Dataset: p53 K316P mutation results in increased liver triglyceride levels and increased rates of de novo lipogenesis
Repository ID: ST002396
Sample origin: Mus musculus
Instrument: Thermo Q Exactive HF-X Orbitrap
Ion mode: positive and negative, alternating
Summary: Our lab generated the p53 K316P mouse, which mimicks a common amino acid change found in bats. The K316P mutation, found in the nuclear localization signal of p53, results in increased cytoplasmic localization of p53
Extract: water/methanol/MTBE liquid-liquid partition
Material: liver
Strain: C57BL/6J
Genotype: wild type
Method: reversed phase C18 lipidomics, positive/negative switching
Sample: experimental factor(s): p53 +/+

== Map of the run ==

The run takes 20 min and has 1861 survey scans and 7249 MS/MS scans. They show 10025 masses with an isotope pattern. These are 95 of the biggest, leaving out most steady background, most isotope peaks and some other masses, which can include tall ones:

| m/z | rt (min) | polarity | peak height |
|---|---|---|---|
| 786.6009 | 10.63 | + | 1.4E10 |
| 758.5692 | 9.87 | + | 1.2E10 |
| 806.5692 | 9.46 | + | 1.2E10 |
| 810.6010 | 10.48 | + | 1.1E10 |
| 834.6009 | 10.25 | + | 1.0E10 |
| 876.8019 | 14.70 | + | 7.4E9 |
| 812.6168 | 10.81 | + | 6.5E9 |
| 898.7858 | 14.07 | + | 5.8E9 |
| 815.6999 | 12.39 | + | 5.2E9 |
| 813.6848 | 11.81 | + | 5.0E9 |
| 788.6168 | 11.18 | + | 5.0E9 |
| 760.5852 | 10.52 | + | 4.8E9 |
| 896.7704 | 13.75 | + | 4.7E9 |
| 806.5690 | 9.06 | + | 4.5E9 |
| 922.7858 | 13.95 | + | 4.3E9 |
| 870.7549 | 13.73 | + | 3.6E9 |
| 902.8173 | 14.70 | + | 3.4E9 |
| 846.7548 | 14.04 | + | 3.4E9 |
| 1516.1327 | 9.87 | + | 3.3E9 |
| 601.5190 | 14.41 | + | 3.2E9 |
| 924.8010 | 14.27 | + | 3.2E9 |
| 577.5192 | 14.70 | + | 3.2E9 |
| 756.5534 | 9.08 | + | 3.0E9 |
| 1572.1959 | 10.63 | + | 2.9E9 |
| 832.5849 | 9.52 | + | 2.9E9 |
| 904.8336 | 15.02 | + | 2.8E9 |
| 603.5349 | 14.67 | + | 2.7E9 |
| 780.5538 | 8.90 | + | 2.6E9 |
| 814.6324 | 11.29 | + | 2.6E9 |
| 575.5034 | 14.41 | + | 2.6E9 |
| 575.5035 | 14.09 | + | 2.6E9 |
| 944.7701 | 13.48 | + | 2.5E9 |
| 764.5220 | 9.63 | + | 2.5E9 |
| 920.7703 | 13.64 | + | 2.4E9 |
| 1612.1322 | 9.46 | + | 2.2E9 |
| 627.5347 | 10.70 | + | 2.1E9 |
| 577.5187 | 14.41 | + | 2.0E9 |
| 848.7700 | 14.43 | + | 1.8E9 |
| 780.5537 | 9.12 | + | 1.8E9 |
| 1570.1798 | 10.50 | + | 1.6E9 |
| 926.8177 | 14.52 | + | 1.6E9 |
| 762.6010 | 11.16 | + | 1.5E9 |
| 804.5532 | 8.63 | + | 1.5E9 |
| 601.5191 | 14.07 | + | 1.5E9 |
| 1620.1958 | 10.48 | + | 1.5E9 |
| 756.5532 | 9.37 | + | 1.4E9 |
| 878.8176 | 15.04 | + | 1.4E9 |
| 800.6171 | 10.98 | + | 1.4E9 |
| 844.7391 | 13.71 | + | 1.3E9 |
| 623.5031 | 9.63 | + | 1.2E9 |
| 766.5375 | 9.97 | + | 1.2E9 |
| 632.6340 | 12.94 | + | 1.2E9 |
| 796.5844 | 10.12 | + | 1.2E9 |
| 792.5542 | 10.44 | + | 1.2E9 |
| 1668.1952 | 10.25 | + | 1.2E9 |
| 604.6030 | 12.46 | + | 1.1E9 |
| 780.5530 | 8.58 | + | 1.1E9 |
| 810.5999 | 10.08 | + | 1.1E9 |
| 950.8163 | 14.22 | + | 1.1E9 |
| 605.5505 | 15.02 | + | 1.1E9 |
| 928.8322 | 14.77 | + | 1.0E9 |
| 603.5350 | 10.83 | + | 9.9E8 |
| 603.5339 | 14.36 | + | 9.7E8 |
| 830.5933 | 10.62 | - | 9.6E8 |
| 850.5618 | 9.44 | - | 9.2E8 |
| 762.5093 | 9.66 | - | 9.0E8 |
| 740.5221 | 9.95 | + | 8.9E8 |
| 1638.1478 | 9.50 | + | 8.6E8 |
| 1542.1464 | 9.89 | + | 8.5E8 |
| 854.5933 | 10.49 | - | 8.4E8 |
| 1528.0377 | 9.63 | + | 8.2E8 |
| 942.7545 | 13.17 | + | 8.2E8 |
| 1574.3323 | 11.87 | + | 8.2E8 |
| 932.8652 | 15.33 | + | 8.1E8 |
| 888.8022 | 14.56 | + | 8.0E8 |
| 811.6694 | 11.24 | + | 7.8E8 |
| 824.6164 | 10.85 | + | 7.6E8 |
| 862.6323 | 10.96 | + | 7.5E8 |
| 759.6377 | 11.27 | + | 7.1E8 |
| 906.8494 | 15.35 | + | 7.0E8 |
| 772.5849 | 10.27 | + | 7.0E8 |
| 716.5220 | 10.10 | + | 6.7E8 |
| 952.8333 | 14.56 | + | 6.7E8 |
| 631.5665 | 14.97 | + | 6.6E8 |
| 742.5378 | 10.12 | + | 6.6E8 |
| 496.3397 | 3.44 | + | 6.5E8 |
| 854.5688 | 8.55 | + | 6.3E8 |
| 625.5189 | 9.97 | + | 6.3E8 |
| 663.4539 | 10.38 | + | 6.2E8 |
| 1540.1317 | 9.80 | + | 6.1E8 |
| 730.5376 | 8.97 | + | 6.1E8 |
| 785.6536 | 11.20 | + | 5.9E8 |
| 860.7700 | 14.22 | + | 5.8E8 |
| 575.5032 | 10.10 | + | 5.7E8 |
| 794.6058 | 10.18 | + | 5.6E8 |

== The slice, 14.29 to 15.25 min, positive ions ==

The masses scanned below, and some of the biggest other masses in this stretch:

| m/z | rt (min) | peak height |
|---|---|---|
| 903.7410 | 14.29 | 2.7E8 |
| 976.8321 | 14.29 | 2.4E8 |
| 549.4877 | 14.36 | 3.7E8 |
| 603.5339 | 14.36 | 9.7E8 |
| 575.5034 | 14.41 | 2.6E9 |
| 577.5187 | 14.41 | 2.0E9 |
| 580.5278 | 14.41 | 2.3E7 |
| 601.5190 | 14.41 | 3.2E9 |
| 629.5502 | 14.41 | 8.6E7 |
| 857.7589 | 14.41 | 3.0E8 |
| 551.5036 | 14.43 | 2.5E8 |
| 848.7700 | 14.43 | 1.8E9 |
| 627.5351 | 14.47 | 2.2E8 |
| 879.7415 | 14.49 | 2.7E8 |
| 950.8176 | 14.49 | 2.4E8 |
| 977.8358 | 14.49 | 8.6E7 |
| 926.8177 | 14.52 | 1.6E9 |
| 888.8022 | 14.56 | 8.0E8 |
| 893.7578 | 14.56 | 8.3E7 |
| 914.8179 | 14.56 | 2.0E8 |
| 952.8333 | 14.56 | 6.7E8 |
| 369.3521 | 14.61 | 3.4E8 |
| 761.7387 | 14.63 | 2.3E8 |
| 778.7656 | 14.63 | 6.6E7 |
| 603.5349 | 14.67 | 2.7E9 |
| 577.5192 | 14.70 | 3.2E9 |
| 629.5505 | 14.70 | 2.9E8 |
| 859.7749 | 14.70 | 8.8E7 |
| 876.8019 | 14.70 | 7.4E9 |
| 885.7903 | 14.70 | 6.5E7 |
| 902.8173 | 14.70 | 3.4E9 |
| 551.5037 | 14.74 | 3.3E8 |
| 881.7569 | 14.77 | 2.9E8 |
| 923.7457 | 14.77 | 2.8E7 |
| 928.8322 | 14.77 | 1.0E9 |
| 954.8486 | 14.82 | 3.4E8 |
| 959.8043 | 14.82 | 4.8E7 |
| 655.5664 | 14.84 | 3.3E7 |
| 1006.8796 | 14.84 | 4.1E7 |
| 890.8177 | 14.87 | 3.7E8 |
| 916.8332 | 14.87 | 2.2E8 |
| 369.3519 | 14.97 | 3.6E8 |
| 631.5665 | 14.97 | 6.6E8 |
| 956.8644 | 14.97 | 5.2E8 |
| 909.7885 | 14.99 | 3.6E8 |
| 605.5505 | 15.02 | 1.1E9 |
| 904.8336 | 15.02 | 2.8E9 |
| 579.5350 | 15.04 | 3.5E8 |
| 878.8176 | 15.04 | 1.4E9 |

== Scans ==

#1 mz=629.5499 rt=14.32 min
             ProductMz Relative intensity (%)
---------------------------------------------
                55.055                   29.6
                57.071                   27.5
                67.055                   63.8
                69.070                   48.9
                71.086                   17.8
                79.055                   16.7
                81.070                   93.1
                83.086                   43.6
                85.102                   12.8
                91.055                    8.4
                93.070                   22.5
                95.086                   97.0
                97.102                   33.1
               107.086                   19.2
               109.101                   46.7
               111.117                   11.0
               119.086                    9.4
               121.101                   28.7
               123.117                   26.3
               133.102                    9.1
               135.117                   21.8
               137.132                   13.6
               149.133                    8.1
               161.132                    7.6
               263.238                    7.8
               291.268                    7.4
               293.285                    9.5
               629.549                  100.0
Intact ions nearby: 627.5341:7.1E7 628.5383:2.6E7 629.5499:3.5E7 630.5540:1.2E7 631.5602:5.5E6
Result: Best ion formula, uncertain: C41H73O4+.
Fragment ions:
629.549 precursor
293.285 C20H37O+
291.268 C20H35O+
263.238 C18H31O+
161.132 C12H17+
149.133 C11H17+
137.132 C10H17+
135.117 C10H15+
133.102 C10H13+
123.117 C9H15+
121.101 C9H13+
119.086 C9H11+
111.117 C8H15+
109.101 C8H13+
107.086 C8H11+
97.102 C7H13+
95.086 C7H11+
93.070 C7H9+
91.055 C7H7+
85.102 C6H13+
83.086 C6H11+
81.070 C6H9+
79.055 C6H7+
71.086 C5H11+
69.070 C5H9+
67.055 C5H7+
57.071 C4H9+
55.055 C4H7+

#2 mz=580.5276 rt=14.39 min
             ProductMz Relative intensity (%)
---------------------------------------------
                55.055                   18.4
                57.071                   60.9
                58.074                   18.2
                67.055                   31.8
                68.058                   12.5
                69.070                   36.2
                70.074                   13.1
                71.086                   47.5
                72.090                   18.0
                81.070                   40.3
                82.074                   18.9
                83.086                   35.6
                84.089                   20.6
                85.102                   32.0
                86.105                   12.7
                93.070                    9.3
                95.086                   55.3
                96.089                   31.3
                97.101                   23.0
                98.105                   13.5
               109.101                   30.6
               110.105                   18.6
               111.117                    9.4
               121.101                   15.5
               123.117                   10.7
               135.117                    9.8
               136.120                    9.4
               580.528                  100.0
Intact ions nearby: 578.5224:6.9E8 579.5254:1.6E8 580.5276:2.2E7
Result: Small ions: 135.117 C10H15+, 123.117 C9H15+, 121.101 C9H13+, 111.117 C8H15+, 109.101 C8H13+, 97.101 C7H13+, 95.086 C7H11+, 93.070 C7H9+, 85.102 C6H13+, 83.086 C6H11+, 81.070 C6H9+, 71.086 C5H11+, 69.070 C5H9+, 67.055 C5H7+, 57.071 C4H9+, 55.055 C4H7+. Candidate ion formulas, none certain: C36H70NO4+, score 0.32.

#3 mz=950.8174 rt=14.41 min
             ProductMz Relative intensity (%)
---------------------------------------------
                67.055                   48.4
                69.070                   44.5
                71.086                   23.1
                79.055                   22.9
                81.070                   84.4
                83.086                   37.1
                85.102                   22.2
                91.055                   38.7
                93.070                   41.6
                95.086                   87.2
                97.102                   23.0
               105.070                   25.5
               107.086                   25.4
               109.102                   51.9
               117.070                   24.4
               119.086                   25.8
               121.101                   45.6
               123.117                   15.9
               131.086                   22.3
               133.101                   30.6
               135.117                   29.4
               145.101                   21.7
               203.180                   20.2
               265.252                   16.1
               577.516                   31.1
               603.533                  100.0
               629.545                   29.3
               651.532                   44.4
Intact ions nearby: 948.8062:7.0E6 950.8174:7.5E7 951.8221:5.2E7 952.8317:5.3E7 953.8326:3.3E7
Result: Composition C61H108NO6+; not identified further. Likely class: Glycerolipids.
Fragment ions:
203.180 C15H23+
145.101 C11H13+
135.117 C10H15+
133.101 C10H13+
131.086 C10H11+
123.117 C9H15+
121.101 C9H13+
119.086 C9H11+
117.070 C9H9+
109.102 C8H13+
107.086 C8H11+
105.070 C8H9+
97.102 C7H13+
95.086 C7H11+
93.070 C7H9+
91.055 C7H7+
85.102 C6H13+
83.086 C6H11+
81.070 C6H9+
79.055 C6H7+
71.086 C5H11+
69.070 C5H9+
67.055 C5H7+

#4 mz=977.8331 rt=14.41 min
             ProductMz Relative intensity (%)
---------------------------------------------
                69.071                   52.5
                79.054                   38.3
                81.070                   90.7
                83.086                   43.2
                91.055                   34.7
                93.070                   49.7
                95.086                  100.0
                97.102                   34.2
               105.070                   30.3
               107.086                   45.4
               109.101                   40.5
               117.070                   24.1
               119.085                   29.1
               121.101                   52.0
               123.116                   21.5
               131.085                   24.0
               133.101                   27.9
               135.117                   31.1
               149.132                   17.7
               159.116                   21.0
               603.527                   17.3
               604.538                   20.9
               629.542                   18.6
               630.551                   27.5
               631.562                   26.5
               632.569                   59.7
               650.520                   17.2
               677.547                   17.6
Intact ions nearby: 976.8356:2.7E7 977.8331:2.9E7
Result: Small ions: 135.117 C10H15+, 133.101 C10H13+, 131.085 C10H11+, 121.101 C9H13+, 119.085 C9H11+, 117.070 C9H9+, 109.101 C8H13+, 107.086 C8H11+, 105.070 C8H9+, 97.102 C7H13+, 95.086 C7H11+, 93.070 C7H9+, 91.055 C7H7+, 83.086 C6H11+, 81.070 C6H9+, 79.054 C6H7+, 69.071 C5H9+. Often a marker: 91.055 (benzyl or tropylium); isomers are possible. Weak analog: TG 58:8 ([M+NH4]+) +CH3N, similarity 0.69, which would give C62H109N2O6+.

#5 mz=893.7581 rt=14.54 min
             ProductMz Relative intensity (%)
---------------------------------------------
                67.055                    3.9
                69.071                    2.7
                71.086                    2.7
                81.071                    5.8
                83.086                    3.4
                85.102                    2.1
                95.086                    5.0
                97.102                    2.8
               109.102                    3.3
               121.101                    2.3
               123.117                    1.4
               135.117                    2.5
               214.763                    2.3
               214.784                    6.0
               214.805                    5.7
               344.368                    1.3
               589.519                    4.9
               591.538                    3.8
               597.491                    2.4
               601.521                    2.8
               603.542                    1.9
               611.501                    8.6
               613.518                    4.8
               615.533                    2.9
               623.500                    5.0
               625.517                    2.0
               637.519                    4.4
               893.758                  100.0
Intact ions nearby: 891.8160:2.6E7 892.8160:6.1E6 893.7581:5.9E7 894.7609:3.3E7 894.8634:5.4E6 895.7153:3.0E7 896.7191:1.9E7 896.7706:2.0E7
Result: C56H102NaO6+; most likely C56H102O6 as [M+Na]+. No structure assigned. Likely class: Glycerolipids.
Fragment ions:
893.758 precursor
637.519 C40H70NaO4+
625.517 C39H70NaO4+
615.533 C38H72NaO4+
613.518 C38H70NaO4+
611.501 C38H68NaO4+
597.491 C39H65O4+
591.538 C38H71O4+
135.117 C10H15+
123.117 C9H15+
121.101 C9H13+
109.102 C8H13+
97.102 C7H13+
95.086 C7H11+
85.102 C6H13+
83.086 C6H11+
81.071 C6H9+
71.086 C5H11+
69.071 C5H9+
67.055 C5H7+

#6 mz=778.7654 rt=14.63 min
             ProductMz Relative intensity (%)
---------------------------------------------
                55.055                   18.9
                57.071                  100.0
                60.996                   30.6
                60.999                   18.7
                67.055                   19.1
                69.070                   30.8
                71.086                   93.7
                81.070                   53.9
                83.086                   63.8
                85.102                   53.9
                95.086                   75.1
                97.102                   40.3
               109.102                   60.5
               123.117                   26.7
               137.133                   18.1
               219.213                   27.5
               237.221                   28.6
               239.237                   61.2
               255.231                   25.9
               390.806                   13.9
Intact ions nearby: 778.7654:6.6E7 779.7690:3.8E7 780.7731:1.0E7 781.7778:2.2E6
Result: C50H100NO4+; most likely C50H96O4 as [M+NH4]+. No structure assigned.
Fragment ions:
239.237 C16H31O+
137.133 C10H17+
123.117 C9H15+
109.102 C8H13+
97.102 C7H13+
95.086 C7H11+
85.102 C6H13+
83.086 C6H11+
81.070 C6H9+
71.086 C5H11+
69.070 C5H9+
67.055 C5H7+
57.071 C4H9+
55.055 C4H7+

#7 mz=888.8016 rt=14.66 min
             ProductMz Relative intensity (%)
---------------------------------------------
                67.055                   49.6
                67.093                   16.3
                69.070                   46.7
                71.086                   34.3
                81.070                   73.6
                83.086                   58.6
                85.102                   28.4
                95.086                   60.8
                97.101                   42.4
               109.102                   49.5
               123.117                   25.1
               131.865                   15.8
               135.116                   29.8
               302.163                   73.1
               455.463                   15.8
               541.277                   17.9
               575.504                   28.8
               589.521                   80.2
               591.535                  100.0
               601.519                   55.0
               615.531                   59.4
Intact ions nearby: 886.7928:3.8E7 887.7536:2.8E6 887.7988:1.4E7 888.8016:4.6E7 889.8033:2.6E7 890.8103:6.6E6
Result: Elutes with scan 5, and together they fit one molecule, C56H102O6, as [M+Na]+ there and [M+NH4]+ here. triacylglycerol; TG 53:3; C56H102O6; [M+NH4]+. Only the total of carbons and double bonds is known.
Fragment ions:
601.519 C39H69O4+
591.535 C38H71O4+
589.521 C38H69O4+
575.504 C37H67O4+
455.463 C33H59+
123.117 C9H15+
109.102 C8H13+
97.101 C7H13+
95.086 C7H11+
85.102 C6H13+
83.086 C6H11+
81.070 C6H9+
71.086 C5H11+
69.070 C5H9+
67.055 C5H7+

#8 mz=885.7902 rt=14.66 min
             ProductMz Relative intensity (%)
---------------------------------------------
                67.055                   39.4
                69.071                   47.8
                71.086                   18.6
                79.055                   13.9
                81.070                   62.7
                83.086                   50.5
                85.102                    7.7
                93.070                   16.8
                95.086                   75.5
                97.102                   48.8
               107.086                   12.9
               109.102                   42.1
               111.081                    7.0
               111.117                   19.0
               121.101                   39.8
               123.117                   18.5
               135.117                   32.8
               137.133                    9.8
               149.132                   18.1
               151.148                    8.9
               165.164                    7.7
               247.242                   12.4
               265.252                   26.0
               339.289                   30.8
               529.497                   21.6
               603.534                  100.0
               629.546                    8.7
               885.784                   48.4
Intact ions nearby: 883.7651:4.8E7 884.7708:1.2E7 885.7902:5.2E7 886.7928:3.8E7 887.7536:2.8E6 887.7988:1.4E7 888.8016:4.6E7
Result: C57H105O6+; most likely C57H104O6 as [M+H]+. No structure assigned. Likely class: Glycerolipids.
Fragment ions:
885.784 precursor
603.534 C39H71O4+
529.497 C36H65O2+
339.289 C21H39O3+
247.242 C18H31+
165.164 C12H21+
151.148 C11H19+
149.132 C11H17+
137.133 C10H17+
135.117 C10H15+
123.117 C9H15+
121.101 C9H13+
111.117 C8H15+
111.081 C7H11O+
109.102 C8H13+
107.086 C8H11+
97.102 C7H13+
95.086 C7H11+
93.070 C7H9+
85.102 C6H13+
83.086 C6H11+
81.070 C6H9+
79.055 C6H7+
71.086 C5H11+
69.071 C5H9+
67.055 C5H7+

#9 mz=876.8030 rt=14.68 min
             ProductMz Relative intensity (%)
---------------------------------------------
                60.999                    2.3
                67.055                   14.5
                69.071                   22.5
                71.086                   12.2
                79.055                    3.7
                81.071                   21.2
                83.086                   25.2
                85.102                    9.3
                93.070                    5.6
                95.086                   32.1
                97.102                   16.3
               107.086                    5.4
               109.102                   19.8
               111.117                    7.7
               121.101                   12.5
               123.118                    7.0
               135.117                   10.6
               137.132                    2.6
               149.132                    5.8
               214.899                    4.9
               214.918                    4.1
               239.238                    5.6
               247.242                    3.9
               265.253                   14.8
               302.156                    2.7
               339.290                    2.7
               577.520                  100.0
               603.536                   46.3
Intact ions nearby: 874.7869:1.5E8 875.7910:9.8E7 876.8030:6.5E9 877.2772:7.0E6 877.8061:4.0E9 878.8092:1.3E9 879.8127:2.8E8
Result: Lipid: TG 52:2 (C55H102O6, [M+NH4]+). Only the total of carbons and double bonds is known.
Fragment ions:
603.536 C39H71O4+
577.520 C37H69O4+
265.253 C18H33O+
239.238 C16H31O+
149.132 C11H17+
135.117 C10H15+
123.118 C9H15+
121.101 C9H13+
111.117 C8H15+
109.102 C8H13+
107.086 C8H11+
97.102 C7H13+
95.086 C7H11+
93.070 C7H9+
85.102 C6H13+
83.086 C6H11+
81.071 C6H9+
71.086 C5H11+
69.071 C5H9+
67.055 C5H7+

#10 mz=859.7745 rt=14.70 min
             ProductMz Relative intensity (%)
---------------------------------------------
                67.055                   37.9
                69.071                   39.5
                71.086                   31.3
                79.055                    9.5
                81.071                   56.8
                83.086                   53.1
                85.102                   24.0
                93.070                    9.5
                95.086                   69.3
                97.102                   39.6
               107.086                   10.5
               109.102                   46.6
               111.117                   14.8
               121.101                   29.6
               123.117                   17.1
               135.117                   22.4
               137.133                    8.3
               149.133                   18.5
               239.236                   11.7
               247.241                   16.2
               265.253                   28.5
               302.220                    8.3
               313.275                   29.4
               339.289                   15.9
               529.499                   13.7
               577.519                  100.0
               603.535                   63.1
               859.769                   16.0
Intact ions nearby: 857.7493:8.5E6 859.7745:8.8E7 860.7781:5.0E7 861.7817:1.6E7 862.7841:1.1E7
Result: Elutes with scan 9, and together they fit one molecule, C55H102O6, as [M+NH4]+ there and [M+H]+ here. The ion is then C55H103O6+.
Fragment ions:
859.769 precursor
603.535 C39H71O4+
577.519 C37H69O4+
529.499 C36H65O2+
313.275 C19H37O3+
265.253 C18H33O+
149.133 C11H17+
137.133 C10H17+
135.117 C10H15+
123.117 C9H15+
121.101 C9H13+
111.117 C8H15+
109.102 C8H13+
107.086 C8H11+
97.102 C7H13+
95.086 C7H11+
93.070 C7H9+
85.102 C6H13+
83.086 C6H11+
81.071 C6H9+
79.055 C6H7+
71.086 C5H11+
69.071 C5H9+
67.055 C5H7+

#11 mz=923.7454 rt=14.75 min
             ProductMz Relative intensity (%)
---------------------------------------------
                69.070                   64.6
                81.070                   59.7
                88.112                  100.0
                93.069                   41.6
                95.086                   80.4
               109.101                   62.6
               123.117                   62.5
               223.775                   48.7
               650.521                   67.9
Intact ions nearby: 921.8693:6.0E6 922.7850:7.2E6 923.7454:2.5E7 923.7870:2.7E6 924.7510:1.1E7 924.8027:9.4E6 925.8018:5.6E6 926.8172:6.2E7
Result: Composition C57H104KO6+; not identified further. Likely class: Glycerolipids. Another ion of the same compound would help confirm this.
Fragment ions:
123.117 C9H15+
109.101 C8H13+
95.086 C7H11+
93.069 C7H9+
81.070 C6H9+
69.070 C5H9+

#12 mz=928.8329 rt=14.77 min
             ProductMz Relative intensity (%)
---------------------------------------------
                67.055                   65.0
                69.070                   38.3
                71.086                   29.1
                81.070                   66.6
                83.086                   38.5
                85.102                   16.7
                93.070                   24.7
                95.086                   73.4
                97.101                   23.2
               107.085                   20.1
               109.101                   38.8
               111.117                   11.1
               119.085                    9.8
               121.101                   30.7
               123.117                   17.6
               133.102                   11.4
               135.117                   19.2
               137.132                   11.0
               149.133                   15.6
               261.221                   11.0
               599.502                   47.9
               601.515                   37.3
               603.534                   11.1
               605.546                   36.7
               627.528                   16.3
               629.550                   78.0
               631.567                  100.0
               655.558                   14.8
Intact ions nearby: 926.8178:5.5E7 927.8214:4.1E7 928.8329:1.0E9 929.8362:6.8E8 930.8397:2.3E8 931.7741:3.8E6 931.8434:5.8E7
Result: Lipid: TG 56:4 (C59H106O6, [M+NH4]+).
Fragment ions:
655.558 C42H73NO4+•
631.567 C41H75O4+
629.550 C41H73O4+
603.534 C39H71O4+
149.133 C11H17+
135.117 C10H15+
133.102 C10H13+
123.117 C9H15+
121.101 C9H13+
119.085 C9H11+
111.117 C8H15+
109.101 C8H13+
107.085 C8H11+
97.101 C7H13+
95.086 C7H11+
93.070 C7H9+
85.102 C6H13+
83.086 C6H11+
81.070 C6H9+
71.086 C5H11+
69.070 C5H9+
67.055 C5H7+

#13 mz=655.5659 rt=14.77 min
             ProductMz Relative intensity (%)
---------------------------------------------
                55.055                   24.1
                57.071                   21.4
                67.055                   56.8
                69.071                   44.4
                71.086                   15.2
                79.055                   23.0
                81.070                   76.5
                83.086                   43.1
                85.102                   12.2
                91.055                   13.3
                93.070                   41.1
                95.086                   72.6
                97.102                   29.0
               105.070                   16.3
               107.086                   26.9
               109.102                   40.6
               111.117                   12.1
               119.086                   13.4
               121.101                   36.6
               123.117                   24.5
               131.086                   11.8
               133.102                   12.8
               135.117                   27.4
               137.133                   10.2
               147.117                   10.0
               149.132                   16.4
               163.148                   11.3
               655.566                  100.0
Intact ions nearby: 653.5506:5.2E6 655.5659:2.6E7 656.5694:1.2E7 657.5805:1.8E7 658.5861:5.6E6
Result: Composition C43H75O4+; not identified further. Likely class: Glycerolipids.
Fragment ions:
655.566 precursor
163.148 C12H19+
149.132 C11H17+
147.117 C11H15+
137.133 C10H17+
135.117 C10H15+
133.102 C10H13+
131.086 C10H11+
123.117 C9H15+
121.101 C9H13+
119.086 C9H11+
111.117 C8H15+
109.102 C8H13+
107.086 C8H11+
105.070 C8H9+
97.102 C7H13+
95.086 C7H11+
93.070 C7H9+
91.055 C7H7+
85.102 C6H13+
83.086 C6H11+
81.070 C6H9+
79.055 C6H7+
71.086 C5H11+
69.071 C5H9+
67.055 C5H7+
57.071 C4H9+
55.055 C4H7+

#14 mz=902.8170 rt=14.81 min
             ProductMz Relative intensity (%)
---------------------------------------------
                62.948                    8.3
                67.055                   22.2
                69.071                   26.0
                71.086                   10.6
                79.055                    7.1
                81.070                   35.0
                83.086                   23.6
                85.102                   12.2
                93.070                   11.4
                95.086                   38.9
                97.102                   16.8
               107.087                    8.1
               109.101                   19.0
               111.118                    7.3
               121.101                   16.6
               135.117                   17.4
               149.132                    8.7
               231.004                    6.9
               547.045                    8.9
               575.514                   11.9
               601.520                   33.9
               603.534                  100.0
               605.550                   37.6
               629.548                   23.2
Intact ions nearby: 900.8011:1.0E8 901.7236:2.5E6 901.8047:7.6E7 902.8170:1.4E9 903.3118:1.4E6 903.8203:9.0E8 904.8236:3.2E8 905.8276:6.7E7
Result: Comes out with scan 8, and the two masses fit one molecule, C57H104O6, as [M+H]+ there and [M+NH4]+ here. Level 3: TG 54:3 | C57H104O6 | [M+NH4]+.
Fragment ions:
605.550 C39H73O4+
603.534 C39H71O4+
601.520 C39H69O4+
149.132 C11H17+
135.117 C10H15+
121.101 C9H13+
111.118 C8H15+
109.101 C8H13+
107.087 C8H11+
97.102 C7H13+
95.086 C7H11+
93.070 C7H9+
85.102 C6H13+
83.086 C6H11+
81.070 C6H9+
79.055 C6H7+
71.086 C5H11+
69.071 C5H9+
67.055 C5H7+

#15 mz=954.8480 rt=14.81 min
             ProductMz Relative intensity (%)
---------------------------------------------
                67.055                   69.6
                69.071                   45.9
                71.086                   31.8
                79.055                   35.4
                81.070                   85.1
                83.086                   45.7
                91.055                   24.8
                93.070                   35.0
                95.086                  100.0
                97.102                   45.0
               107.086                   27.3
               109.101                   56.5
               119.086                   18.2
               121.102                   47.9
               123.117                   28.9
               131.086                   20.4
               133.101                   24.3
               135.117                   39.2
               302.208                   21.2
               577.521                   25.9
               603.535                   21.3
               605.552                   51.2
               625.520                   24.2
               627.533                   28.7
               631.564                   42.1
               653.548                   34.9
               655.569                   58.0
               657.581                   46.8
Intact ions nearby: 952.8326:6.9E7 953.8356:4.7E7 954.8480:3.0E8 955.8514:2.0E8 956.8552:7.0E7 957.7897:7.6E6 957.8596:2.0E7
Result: Lipid: TG 58:5 (C61H108O6, [M+NH4]+). Sum composition; the individual chains are not resolved.
Fragment ions:
657.581 C43H77O4+
655.569 C43H75O4+
625.520 C41H69O4+
605.552 C39H73O4+
603.535 C39H71O4+
577.521 C37H69O4+
135.117 C10H15+
133.101 C10H13+
131.086 C10H11+
123.117 C9H15+
121.102 C9H13+
119.086 C9H11+
109.101 C8H13+
107.086 C8H11+
97.102 C7H13+
95.086 C7H11+
93.070 C7H9+
91.055 C7H7+
83.086 C6H11+
81.070 C6H9+
79.055 C6H7+
71.086 C5H11+
69.071 C5H9+
67.055 C5H7+

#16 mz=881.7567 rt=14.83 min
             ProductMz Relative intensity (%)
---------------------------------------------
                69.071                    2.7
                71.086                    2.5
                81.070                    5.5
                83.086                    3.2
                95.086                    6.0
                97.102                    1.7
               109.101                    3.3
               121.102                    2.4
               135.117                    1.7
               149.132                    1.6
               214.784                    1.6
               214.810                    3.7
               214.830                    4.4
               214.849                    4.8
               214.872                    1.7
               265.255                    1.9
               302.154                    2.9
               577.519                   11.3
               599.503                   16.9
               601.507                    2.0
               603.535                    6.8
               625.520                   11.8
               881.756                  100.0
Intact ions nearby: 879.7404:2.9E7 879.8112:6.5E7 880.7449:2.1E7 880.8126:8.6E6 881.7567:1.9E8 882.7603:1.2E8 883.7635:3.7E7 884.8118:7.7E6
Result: C55H102NaO6+; most likely C55H102O6 as [M+Na]+. No structure assigned. Likely class: Glycerolipids.
Fragment ions:
881.756 precursor
625.520 C39H70NaO4+
149.132 C11H17+
135.117 C10H15+
121.102 C9H13+
109.101 C8H13+
97.102 C7H13+
95.086 C7H11+
83.086 C6H11+
81.070 C6H9+
71.086 C5H11+
69.071 C5H9+

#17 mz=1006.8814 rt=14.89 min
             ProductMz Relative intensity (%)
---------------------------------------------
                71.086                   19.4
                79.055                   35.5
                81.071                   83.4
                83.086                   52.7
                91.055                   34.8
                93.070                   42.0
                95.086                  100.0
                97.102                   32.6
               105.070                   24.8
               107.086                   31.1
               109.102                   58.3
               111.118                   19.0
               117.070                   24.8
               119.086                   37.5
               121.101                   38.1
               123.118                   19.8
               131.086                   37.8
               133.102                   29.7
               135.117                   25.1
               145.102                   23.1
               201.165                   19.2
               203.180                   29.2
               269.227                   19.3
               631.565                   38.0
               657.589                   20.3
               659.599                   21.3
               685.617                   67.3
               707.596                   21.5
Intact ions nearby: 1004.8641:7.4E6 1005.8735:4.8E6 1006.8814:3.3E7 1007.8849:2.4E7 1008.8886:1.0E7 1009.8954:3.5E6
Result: Composition C65H116NO6+; not identified further. Likely class: Glycerolipids.
Fragment ions:
685.617 C45H81O4+
659.599 C43H79O4+
657.589 C46H75NO+•
269.227 C20H29+
203.180 C15H23+
201.165 C15H21+
145.102 C11H13+
135.117 C10H15+
133.102 C10H13+
131.086 C10H11+
123.118 C9H15+
121.101 C9H13+
119.086 C9H11+
117.070 C9H9+
111.118 C8H15+
109.102 C8H13+
107.086 C8H11+
105.070 C8H9+
97.102 C7H13+
95.086 C7H11+
93.070 C7H9+
91.055 C7H7+
83.086 C6H11+
81.071 C6H9+
79.055 C6H7+
71.086 C5H11+

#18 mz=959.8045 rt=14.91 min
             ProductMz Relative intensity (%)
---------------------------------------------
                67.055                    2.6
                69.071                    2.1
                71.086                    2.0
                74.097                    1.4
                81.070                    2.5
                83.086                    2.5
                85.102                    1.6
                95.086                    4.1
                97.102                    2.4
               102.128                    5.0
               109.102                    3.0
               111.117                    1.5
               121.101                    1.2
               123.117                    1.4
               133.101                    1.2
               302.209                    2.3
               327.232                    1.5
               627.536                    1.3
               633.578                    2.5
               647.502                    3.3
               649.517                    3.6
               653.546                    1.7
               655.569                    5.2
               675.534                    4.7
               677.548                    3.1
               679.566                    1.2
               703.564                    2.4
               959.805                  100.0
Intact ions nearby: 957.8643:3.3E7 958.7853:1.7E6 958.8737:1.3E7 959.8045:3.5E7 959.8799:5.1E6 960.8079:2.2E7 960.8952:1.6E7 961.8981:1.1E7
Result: Appears at about the same time as scan 15, and the two masses fit one molecule, C61H108O6, as [M+NH4]+ there and [M+Na]+ here. The ion is then C61H108NaO6+.
Fragment ions:
959.805 precursor
703.564 C45H76NaO4+
677.548 C43H74NaO4+
675.534 C43H72NaO4+
649.517 C41H70NaO4+
647.502 C41H68NaO4+
133.101 C10H13+
123.117 C9H15+
121.101 C9H13+
111.117 C8H15+
109.102 C8H13+
97.102 C7H13+
95.086 C7H11+
85.102 C6H13+
83.086 C6H11+
81.070 C6H9+
71.086 C5H11+
69.071 C5H9+
67.055 C5H7+

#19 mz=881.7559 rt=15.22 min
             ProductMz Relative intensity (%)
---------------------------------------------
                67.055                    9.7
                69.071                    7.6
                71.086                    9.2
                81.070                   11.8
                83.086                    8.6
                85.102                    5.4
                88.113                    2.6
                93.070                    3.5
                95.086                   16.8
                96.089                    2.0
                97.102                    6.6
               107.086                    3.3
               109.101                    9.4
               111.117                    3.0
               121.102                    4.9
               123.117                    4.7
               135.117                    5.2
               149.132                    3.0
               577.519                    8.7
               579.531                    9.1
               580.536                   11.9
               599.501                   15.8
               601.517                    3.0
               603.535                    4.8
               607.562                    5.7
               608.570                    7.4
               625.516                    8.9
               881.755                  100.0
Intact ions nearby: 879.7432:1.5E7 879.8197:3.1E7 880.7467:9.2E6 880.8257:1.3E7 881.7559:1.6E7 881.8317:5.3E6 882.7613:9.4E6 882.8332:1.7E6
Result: C55H102NaO6+; most likely C55H102O6 as [M+Na]+. No structure assigned. Likely class: Glycerolipids.
Fragment ions:
881.755 precursor
601.517 C37H70NaO4+
599.501 C37H68NaO4+
149.132 C11H17+
135.117 C10H15+
123.117 C9H15+
121.102 C9H13+
111.117 C8H15+
109.101 C8H13+
107.086 C8H11+
97.102 C7H13+
95.086 C7H11+
93.070 C7H9+
85.102 C6H13+
83.086 C6H11+
81.070 C6H9+
71.086 C5H11+
69.071 C5H9+
67.055 C5H7+

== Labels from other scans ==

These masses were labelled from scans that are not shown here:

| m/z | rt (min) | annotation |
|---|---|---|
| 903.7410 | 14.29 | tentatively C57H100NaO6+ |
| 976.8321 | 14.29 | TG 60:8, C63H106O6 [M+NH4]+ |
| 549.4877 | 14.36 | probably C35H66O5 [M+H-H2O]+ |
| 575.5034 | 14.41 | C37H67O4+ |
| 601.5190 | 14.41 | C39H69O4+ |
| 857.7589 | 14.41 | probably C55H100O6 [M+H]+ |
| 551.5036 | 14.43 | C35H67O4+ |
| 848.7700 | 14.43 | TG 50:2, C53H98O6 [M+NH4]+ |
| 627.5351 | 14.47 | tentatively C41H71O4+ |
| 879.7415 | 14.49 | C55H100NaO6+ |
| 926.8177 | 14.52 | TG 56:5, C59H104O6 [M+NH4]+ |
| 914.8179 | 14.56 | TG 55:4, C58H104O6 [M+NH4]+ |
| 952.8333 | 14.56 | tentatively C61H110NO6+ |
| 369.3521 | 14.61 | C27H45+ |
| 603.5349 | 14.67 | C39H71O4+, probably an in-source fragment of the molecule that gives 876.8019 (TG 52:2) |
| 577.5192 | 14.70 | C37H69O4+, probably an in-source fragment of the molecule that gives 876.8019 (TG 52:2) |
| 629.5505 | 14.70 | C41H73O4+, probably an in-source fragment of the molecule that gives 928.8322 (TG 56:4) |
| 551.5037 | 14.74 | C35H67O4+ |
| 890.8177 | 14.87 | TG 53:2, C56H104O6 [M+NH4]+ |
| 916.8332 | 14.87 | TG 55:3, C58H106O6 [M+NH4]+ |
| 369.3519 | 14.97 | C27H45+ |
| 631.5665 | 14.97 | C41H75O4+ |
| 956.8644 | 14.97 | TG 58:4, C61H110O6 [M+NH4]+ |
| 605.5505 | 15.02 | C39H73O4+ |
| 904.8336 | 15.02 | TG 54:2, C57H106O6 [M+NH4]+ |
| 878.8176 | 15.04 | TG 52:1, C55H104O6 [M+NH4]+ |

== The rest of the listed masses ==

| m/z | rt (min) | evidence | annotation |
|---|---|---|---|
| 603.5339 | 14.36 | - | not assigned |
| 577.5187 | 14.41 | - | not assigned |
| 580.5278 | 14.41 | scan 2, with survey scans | probably an isotope peak of 577.5187 |
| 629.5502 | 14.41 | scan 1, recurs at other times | tentatively C41H73O4+ (perhaps background, or a peak's tail) |
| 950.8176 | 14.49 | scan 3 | C61H108NO6+ |
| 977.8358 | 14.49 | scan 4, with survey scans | probably an isotope peak of 976.8335 |
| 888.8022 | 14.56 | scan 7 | TG 53:3, C56H102O6 [M+NH4]+ |
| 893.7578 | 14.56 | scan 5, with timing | probably [M+Na]+ of the molecule that gives 888.8022 (TG 53:3) |
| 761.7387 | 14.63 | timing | probably [M+H]+ of the molecule that gives 778.7656 (C50H96O4) |
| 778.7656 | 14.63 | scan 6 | probably C50H96O4 [M+NH4]+ |
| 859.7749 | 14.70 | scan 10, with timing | probably [M+H]+ of the molecule that gives 876.8019 (TG 52:2) |
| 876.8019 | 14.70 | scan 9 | TG 52:2, C55H102O6 [M+NH4]+ |
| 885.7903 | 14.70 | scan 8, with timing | probably [M+H]+ of the molecule that gives 902.8173 (TG 54:3) |
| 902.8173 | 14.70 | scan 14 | TG 54:3, C57H104O6 [M+NH4]+ |
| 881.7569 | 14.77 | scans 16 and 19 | probably C55H102O6 [M+Na]+ |
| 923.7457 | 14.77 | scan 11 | probably C57H104KO6+ |
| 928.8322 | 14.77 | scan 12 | TG 56:4, C59H106O6 [M+NH4]+ |
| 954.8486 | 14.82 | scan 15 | TG 58:5, C61H108O6 [M+NH4]+ |
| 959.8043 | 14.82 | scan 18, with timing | probably [M+Na]+ of the molecule that gives 954.8486 (TG 58:5) |
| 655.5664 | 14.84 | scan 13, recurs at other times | C43H75O4+ (perhaps background, or a peak's tail) |
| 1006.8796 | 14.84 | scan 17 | C65H116NO6+ |
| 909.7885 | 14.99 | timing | probably [M+Na]+ of the molecule that gives 904.8336 (TG 54:2) |
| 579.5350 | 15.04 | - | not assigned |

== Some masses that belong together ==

- At 14.56 min, 2 masses probably come from one molecule, TG 53:3 (C56H102O6): 888.8022 [M+NH4]+ and 893.7578 [M+Na]+.
- At 14.63 min, 2 masses probably come from one molecule, C50H96O4: 778.7656 [M+NH4]+ and 761.7387 [M+H]+.
- At 14.70 min, 4 masses probably come from one molecule, TG 52:2 (C55H102O6): 876.8019 [M+NH4]+, 859.7749 [M+H]+, 577.5192 fragment and 603.5349 fragment.
- At 14.70 min, 2 masses probably come from one molecule, TG 54:3 (C57H104O6): 902.8173 [M+NH4]+ and 885.7903 [M+H]+.
- At 14.77 min, 2 masses probably come from one molecule, TG 56:4 (C59H106O6): 928.8322 [M+NH4]+ and 629.5505 fragment.
- At 14.82 min, 2 masses probably come from one molecule, TG 58:5 (C61H108O6): 954.8486 [M+NH4]+ and 959.8043 [M+Na]+.
- At 15.02 min, 2 masses probably come from one molecule, TG 54:2 (C57H106O6): 904.8336 [M+NH4]+ and 909.7885 [M+Na]+.